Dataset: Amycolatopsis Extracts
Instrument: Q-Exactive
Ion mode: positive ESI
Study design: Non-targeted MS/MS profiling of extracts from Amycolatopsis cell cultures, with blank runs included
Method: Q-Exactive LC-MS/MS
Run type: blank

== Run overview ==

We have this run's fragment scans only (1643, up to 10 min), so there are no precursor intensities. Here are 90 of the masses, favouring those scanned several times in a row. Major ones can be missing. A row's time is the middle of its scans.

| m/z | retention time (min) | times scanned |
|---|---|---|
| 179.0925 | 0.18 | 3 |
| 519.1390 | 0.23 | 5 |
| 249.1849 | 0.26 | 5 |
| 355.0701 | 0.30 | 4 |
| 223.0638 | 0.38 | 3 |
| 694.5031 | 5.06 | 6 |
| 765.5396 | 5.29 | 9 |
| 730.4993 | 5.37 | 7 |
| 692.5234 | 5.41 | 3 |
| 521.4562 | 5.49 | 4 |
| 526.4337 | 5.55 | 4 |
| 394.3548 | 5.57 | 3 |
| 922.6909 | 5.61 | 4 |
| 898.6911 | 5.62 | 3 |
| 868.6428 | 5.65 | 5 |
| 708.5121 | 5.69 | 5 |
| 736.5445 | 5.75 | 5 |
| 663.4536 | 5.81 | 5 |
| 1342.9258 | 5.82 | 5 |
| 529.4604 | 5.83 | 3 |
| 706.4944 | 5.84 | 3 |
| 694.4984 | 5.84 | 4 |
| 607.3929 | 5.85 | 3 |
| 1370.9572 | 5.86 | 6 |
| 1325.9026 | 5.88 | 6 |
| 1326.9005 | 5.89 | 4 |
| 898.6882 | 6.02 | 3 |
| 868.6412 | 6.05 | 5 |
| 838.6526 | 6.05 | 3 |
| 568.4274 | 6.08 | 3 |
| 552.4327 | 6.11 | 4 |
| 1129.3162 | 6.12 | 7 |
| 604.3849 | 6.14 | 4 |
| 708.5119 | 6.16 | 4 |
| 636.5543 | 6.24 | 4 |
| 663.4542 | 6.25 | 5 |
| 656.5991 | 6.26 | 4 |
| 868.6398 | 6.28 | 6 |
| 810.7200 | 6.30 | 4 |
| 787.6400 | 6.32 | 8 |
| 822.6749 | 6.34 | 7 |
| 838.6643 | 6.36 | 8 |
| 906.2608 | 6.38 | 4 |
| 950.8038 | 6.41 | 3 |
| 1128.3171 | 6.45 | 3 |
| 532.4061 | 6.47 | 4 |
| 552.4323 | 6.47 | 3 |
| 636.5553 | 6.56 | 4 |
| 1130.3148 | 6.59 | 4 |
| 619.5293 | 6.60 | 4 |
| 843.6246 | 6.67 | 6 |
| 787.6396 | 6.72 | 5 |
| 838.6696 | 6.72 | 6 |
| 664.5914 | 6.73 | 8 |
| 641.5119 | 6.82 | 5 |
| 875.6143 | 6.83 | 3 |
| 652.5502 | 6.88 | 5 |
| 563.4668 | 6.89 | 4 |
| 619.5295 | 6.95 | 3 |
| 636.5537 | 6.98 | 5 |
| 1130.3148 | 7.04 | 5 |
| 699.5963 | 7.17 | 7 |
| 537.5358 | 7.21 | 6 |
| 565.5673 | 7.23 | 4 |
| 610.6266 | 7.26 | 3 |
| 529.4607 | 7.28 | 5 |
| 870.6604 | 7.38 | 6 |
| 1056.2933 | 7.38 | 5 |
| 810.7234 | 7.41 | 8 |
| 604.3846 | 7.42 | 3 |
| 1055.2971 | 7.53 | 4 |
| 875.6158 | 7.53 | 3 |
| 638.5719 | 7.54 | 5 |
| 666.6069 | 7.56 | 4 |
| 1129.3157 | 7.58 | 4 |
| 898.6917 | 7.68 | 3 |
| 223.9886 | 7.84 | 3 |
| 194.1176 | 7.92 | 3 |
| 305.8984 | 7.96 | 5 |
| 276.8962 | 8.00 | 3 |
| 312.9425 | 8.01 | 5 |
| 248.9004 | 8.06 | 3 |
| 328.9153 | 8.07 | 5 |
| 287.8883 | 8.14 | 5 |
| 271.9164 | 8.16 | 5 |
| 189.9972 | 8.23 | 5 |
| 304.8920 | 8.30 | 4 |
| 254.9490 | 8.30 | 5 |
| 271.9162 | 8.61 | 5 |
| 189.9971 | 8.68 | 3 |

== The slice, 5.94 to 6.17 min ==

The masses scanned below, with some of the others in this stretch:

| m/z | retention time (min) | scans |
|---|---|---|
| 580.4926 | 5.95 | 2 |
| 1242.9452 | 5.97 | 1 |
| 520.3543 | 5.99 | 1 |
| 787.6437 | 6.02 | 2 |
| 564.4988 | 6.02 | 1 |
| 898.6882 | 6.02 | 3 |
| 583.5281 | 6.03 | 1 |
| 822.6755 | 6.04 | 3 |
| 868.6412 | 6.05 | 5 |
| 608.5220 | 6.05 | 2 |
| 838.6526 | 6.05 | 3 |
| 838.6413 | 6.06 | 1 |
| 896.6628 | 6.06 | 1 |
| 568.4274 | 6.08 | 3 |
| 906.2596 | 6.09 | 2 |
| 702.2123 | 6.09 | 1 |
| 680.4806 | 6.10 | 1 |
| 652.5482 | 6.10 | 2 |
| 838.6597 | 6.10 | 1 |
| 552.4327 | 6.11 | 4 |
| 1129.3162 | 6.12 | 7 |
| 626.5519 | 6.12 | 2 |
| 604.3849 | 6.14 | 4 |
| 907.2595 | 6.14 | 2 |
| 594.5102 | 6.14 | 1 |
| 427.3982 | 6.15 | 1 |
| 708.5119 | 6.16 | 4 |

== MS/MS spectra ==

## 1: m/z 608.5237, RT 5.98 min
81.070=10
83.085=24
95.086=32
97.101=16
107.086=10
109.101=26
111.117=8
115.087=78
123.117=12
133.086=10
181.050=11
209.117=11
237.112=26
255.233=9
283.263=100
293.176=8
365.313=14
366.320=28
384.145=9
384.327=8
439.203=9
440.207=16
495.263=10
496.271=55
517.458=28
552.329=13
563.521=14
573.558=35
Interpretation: Ion formula probably C37H70NO5+. Another ion of the same compound would help confirm this. Estimated probability 0.61.
Fragment ions: 81.070 C6H9+; 83.085 C6H11+; 95.086 C7H11+; 97.101 C7H13+; 107.086 C8H11+; 109.101 C8H13+; 111.117 C8H15+; 123.117 C9H15+; 181.050 C9H9O4+; 209.117 C12H17O3+; 237.112 C13H17O4+; 255.233 C16H31O2+; 283.263 C18H35O2+; 293.176 C17H25O4+; 517.458 C34H61O3+

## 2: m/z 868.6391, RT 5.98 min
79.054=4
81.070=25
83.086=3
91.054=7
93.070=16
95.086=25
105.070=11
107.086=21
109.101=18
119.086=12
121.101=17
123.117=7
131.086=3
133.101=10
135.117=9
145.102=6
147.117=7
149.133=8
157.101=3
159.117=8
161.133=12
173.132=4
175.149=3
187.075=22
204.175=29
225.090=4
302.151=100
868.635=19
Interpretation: Ion formula probably C43H91NNaO14+. Another ion of the same compound would help confirm this. Estimated probability 0.76.
Fragment ions: 81.070 C6H9+; 91.054 C7H7+; 93.070 C7H9+; 95.086 C7H11+; 105.070 C8H9+; 107.086 C8H11+; 109.101 C8H13+; 119.086 C9H11+; 121.101 C9H13+; 123.117 C9H15+; 133.101 C10H13+; 135.117 C10H15+; 145.102 C11H13+; 147.117 C11H15+; 149.133 C11H17+; 159.117 C12H15+; 161.133 C12H17+; 187.075 C12H11O2+; 204.175 C14H22N+; 868.635 C43H91NNaO14+ (precursor)

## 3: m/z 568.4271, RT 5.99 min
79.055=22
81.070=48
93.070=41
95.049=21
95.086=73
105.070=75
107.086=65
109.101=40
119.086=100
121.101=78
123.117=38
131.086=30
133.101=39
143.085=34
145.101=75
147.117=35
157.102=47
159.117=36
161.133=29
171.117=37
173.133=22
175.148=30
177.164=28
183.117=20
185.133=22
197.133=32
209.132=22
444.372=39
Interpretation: Low-mass fragments fit 173.133 C13H17+, 161.133 C12H17+, 159.117 C12H15+, 157.102 C12H13+, 145.101 C11H13+, 131.086 C10H11+, 123.117 C9H15+, 121.101 C9H13+, 119.086 C9H11+, 107.086 C8H11+, 105.070 C8H9+, 95.086 C7H11+, 93.070 C7H9+, 81.070 C6H9+, 79.055 C6H7+.

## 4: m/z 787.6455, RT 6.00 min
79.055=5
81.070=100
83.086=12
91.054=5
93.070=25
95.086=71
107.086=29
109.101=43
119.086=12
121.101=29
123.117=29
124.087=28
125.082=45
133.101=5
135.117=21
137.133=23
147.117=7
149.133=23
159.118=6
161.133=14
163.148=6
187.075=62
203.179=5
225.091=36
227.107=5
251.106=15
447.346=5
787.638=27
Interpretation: Likely formula C56H82O2 ([M+H]+, ion C56H83O2+). Estimated probability 0.81. Likely class: Prenol lipids.
Fragment ions: 79.055 C6H7+; 81.070 C6H9+; 83.086 C6H11+; 91.054 C7H7+; 93.070 C7H9+; 95.086 C7H11+; 107.086 C8H11+; 109.101 C8H13+; 119.086 C9H11+; 121.101 C9H13+; 123.117 C9H15+; 133.101 C10H13+; 135.117 C10H15+; 137.133 C10H17+; 147.117 C11H15+; 149.133 C11H17+; 159.118 C12H15+; 161.133 C12H17+; 163.148 C12H19+; 187.075 C12H11O2+; 203.179 C15H23+; 225.091 C15H13O2+; 227.107 C15H15O2+; 251.106 C17H15O2+; 787.638 C56H83O2+ (precursor)
Possible structures for C56H82O2 [M+H]+ (probability): beta-dihydromenaquinone-9, CC(C)=CCCC(C)=CCCC(C)=CCCC(C)=CCCC(C)=CCCC(C)=CCCC(C)=CCCC(C)CCCC(C)=CCC1=C(C)C(=O)c2ccccc2C1=O: 16%; none of these: 84%

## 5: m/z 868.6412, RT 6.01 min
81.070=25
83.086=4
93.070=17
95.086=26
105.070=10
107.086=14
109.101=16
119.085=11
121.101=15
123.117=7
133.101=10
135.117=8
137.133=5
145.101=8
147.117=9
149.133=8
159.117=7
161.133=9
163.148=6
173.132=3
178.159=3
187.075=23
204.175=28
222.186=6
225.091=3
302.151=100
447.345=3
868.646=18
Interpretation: Ion formula probably C43H91NNaO14+. Another ion of the same compound would help confirm this. Estimated probability 0.69.
Fragment ions: 81.070 C6H9+; 93.070 C7H9+; 95.086 C7H11+; 105.070 C8H9+; 107.086 C8H11+; 109.101 C8H13+; 119.085 C9H11+; 121.101 C9H13+; 123.117 C9H15+; 133.101 C10H13+; 135.117 C10H15+; 137.133 C10H17+; 145.101 C11H13+; 147.117 C11H15+; 149.133 C11H17+; 159.117 C12H15+; 161.133 C12H17+; 163.148 C12H19+; 187.075 C12H11O2+; 204.175 C14H22N+; 222.186 C14H24NO+

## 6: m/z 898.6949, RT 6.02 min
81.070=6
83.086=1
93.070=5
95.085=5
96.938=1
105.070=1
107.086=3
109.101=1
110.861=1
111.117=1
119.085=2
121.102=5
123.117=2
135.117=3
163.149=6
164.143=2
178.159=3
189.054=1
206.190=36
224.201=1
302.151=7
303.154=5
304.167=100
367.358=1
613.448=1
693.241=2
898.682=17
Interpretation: Low-mass fragments fit 163.149 C12H19+, 121.102 C9H13+, 81.070 C6H9+.

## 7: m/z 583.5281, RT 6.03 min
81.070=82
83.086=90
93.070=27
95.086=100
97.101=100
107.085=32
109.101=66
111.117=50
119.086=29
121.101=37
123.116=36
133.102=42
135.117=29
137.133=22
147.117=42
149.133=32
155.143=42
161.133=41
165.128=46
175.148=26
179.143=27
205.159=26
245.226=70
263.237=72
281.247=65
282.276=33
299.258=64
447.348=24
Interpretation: Likely formula C36H70O5 ([M+H]+, ion C36H71O5+). Estimated probability 0.78.
Fragment ions: 81.070 C6H9+; 83.086 C6H11+; 93.070 C7H9+; 95.086 C7H11+; 97.101 C7H13+; 107.085 C8H11+; 109.101 C8H13+; 111.117 C8H15+; 119.086 C9H11+; 121.101 C9H13+; 123.116 C9H15+; 133.102 C10H13+; 135.117 C10H15+; 137.133 C10H17+; 147.117 C11H15+; 149.133 C11H17+; 155.143 C10H19O+; 161.133 C12H17+; 165.128 C11H17O+; 175.148 C13H19+; 179.143 C12H19O+; 205.159 C14H21O+; 245.226 C18H29+; 263.237 C18H31O+; 281.247 C18H33O2+; 299.258 C18H35O3+

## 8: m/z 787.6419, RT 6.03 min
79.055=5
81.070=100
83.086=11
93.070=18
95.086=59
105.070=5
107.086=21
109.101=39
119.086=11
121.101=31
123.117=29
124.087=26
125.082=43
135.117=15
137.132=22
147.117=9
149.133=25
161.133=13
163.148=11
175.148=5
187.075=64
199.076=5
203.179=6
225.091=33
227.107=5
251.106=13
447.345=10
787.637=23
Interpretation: Likely formula C56H82O2 ([M+H]+, ion C56H83O2+). Estimated probability 0.82.
Fragment ions: 79.055 C6H7+; 81.070 C6H9+; 83.086 C6H11+; 93.070 C7H9+; 95.086 C7H11+; 105.070 C8H9+; 107.086 C8H11+; 109.101 C8H13+; 119.086 C9H11+; 121.101 C9H13+; 123.117 C9H15+; 135.117 C10H15+; 137.132 C10H17+; 147.117 C11H15+; 149.133 C11H17+; 161.133 C12H17+; 163.148 C12H19+; 175.148 C13H19+; 187.075 C12H11O2+; 199.076 C13H11O2+; 203.179 C15H23+; 225.091 C15H13O2+; 227.107 C15H15O2+; 251.106 C17H15O2+; 787.637 C56H83O2+ (precursor)
Possible structures for C56H82O2 [M+H]+ (probability): beta-dihydromenaquinone-9, CC(C)=CCCC(C)=CCCC(C)=CCCC(C)=CCCC(C)=CCCC(C)=CCCC(C)=CCCC(C)CCCC(C)=CCC1=C(C)C(=O)c2ccccc2C1=O: 16%; none of these: 84%

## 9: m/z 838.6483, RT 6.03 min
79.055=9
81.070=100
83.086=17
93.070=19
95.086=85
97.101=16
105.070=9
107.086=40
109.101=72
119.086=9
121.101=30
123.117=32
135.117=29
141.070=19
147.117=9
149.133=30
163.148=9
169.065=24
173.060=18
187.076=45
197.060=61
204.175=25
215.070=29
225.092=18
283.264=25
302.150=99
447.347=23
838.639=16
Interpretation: Low-mass fragments fit 163.148 C12H19+, 149.133 C11H17+, 123.117 C9H15+, 121.101 C9H13+, 109.101 C8H13+, 107.086 C8H11+, 97.101 C7H13+, 95.086 C7H11+, 93.070 C7H9+, 83.086 C6H11+, 81.070 C6H9+, 79.055 C6H7+.

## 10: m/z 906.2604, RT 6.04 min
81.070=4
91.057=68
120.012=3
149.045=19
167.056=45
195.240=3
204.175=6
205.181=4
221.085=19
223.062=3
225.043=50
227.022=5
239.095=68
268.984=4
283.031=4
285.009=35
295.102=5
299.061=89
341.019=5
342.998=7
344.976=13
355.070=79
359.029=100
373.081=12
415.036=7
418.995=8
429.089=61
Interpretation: Reads as siloxane background ion. Estimated probability 0.95.

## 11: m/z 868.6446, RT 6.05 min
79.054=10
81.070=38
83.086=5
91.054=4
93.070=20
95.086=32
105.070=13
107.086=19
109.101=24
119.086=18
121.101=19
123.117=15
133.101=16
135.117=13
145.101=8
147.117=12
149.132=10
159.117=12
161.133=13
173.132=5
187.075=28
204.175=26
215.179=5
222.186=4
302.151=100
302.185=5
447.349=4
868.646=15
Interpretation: Low-mass fragments fit 161.133 C12H17+, 159.117 C12H15+, 147.117 C11H15+, 145.101 C11H13+, 133.101 C10H13+, 121.101 C9H13+, 119.086 C9H11+, 109.101 C8H13+, 107.086 C8H11+, 105.070 C8H9+, 93.070 C7H9+, 81.070 C6H9+, 79.054 C6H7+.

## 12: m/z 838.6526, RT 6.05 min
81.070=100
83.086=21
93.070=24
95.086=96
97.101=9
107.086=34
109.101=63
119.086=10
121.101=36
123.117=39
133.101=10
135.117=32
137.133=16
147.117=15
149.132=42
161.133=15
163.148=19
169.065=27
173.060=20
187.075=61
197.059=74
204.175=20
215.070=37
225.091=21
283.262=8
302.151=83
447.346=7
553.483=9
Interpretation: Low-mass fragments fit 161.133 C12H17+, 147.117 C11H15+, 137.133 C10H17+, 133.101 C10H13+, 121.101 C9H13+, 119.086 C9H11+, 109.101 C8H13+, 107.086 C8H11+, 97.101 C7H13+, 95.086 C7H11+, 93.070 C7H9+, 83.086 C6H11+, 81.070 C6H9+.

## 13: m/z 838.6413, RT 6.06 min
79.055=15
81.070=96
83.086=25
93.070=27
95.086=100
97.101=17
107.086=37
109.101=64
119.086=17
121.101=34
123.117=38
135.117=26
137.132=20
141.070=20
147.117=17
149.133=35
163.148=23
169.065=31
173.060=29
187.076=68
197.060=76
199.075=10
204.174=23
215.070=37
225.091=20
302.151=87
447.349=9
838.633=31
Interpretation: Low-mass fragments fit 149.133 C11H17+, 119.086 C9H11+, 109.101 C8H13+, 107.086 C8H11+, 97.101 C7H13+, 95.086 C7H11+, 93.070 C7H9+, 83.086 C6H11+, 81.070 C6H9+, 79.055 C6H7+.

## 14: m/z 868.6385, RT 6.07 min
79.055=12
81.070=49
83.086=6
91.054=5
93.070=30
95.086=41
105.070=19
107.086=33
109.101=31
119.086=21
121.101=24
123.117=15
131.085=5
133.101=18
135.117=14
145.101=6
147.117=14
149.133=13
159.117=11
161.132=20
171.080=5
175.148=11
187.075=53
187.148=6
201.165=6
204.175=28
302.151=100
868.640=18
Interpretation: Ion formula probably C43H91NNaO14+. Another ion of the same compound would help confirm this. Estimated probability 0.77.
Fragment ions: 79.055 C6H7+; 81.070 C6H9+; 83.086 C6H11+; 91.054 C7H7+; 93.070 C7H9+; 95.086 C7H11+; 105.070 C8H9+; 107.086 C8H11+; 109.101 C8H13+; 119.086 C9H11+; 121.101 C9H13+; 123.117 C9H15+; 131.085 C10H11+; 133.101 C10H13+; 135.117 C10H15+; 145.101 C11H13+; 147.117 C11H15+; 149.133 C11H17+; 159.117 C12H15+; 161.132 C12H17+; 171.080 C12H11O+; 175.148 C13H19+; 187.075 C12H11O2+; 187.148 C14H19+; 201.165 C15H21+; 204.175 C14H22N+; 868.640 C43H91NNaO14+ (precursor)

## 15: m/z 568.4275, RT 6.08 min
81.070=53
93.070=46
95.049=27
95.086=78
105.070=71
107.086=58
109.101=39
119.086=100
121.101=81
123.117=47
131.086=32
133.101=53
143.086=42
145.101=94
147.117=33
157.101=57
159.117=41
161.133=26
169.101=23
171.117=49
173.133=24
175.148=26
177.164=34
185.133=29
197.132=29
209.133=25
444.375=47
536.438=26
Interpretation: Low-mass fragments fit 161.133 C12H17+, 159.117 C12H15+, 157.101 C12H13+, 143.086 C11H11+, 119.086 C9H11+, 105.070 C8H9+, 95.086 C7H11+, 93.070 C7H9+, 81.070 C6H9+.

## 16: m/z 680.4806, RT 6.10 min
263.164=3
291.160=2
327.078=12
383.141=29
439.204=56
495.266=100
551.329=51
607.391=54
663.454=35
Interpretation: [M+NH4]+ of C42H63O4P, probably Tris(2,4-di-tert-butylphenyl)phosphate, CC(C)(C)c1ccc(OP(=O)(Oc2ccc(C(C)(C)C)cc2C(C)(C)C)Oc2ccc(C(C)(C)C)cc2C(C)(C)C)c(C(C)(C)C)c1. Estimated probability 0.84.
Fragment ions: 327.078 C18H16O4P+; 383.141 C22H24O4P+; 439.204 C26H32O4P+; 495.266 C30H40O4P+; 551.329 C34H48O4P+; 607.391 C38H56O4P+; 663.454 C42H64O4P+
Possible structures for C42H63O4P [M+NH4]+ (probability): Tris(2,4-di-tert-butylphenyl)phosphate, CC(C)(C)c1ccc(OP(=O)(Oc2ccc(C(C)(C)C)cc2C(C)(C)C)Oc2ccc(C(C)(C)C)cc2C(C)(C)C)c(C(C)(C)C)c1: 84%; none of these: 16%

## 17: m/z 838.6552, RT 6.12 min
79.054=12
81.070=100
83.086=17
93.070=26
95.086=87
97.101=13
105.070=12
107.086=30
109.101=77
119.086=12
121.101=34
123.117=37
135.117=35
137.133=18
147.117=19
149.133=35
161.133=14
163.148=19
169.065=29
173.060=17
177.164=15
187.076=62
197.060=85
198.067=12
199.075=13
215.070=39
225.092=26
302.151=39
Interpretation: Low-mass fragments fit 161.133 C12H17+, 149.133 C11H17+, 135.117 C10H15+, 123.117 C9H15+, 109.101 C8H13+, 107.086 C8H11+, 105.070 C8H9+, 97.101 C7H13+, 95.086 C7H11+, 93.070 C7H9+, 83.086 C6H11+, 81.070 C6H9+, 79.054 C6H7+.

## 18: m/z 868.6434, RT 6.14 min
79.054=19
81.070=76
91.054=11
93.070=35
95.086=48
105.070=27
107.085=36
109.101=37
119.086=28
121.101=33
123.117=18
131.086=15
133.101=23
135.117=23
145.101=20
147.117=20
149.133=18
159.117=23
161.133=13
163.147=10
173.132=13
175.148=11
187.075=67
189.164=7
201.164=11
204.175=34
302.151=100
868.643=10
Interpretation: Low-mass fragments fit 159.117 C12H15+, 149.133 C11H17+, 147.117 C11H15+, 135.117 C10H15+, 133.101 C10H13+, 131.086 C10H11+, 121.101 C9H13+, 119.086 C9H11+, 105.070 C8H9+, 93.070 C7H9+, 81.070 C6H9+, 79.054 C6H7+.

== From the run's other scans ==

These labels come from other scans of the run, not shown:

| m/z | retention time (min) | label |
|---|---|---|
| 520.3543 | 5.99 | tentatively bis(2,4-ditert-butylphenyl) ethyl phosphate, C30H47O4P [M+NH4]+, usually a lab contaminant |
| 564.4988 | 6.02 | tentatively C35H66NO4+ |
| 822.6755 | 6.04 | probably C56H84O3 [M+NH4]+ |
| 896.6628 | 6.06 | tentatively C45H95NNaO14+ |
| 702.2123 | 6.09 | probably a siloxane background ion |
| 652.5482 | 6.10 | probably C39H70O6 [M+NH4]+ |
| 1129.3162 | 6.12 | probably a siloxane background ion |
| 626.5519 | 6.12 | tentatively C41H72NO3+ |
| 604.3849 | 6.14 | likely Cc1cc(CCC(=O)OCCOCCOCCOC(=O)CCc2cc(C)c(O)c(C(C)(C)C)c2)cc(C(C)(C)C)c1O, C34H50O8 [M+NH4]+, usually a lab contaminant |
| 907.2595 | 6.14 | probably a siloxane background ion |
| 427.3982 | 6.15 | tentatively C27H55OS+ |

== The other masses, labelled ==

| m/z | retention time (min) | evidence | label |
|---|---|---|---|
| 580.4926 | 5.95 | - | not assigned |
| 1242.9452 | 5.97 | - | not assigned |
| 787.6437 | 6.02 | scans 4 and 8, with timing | probably [M+H-H2O]+ of the molecule that gives 822.6755 (C56H84O3) |
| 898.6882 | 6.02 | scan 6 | not assigned |
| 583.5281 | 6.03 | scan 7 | probably C36H70O5 [M+H]+ |
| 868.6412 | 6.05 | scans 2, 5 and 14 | tentatively C43H91NNaO14+ |
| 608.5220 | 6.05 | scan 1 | tentatively C37H70NO5+ |
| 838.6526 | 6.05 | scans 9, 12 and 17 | not assigned |
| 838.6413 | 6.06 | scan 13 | not assigned |
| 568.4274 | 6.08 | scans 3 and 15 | not assigned |
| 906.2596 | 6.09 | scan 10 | probably a siloxane background ion |
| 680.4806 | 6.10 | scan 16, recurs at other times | likely Tris(2,4-di-tert-butylphenyl)phosphate, C42H63O4P [M+NH4]+, usually a lab contaminant (perhaps background, or a peak's tail) |
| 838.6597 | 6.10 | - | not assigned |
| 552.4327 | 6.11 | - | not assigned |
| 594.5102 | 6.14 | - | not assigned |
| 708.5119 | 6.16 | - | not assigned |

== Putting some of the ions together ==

- At 6.04 min, 2 masses probably come from one molecule, C56H84O3: 822.6755 [M+NH4]+ and 787.6437 [M+H-H2O]+.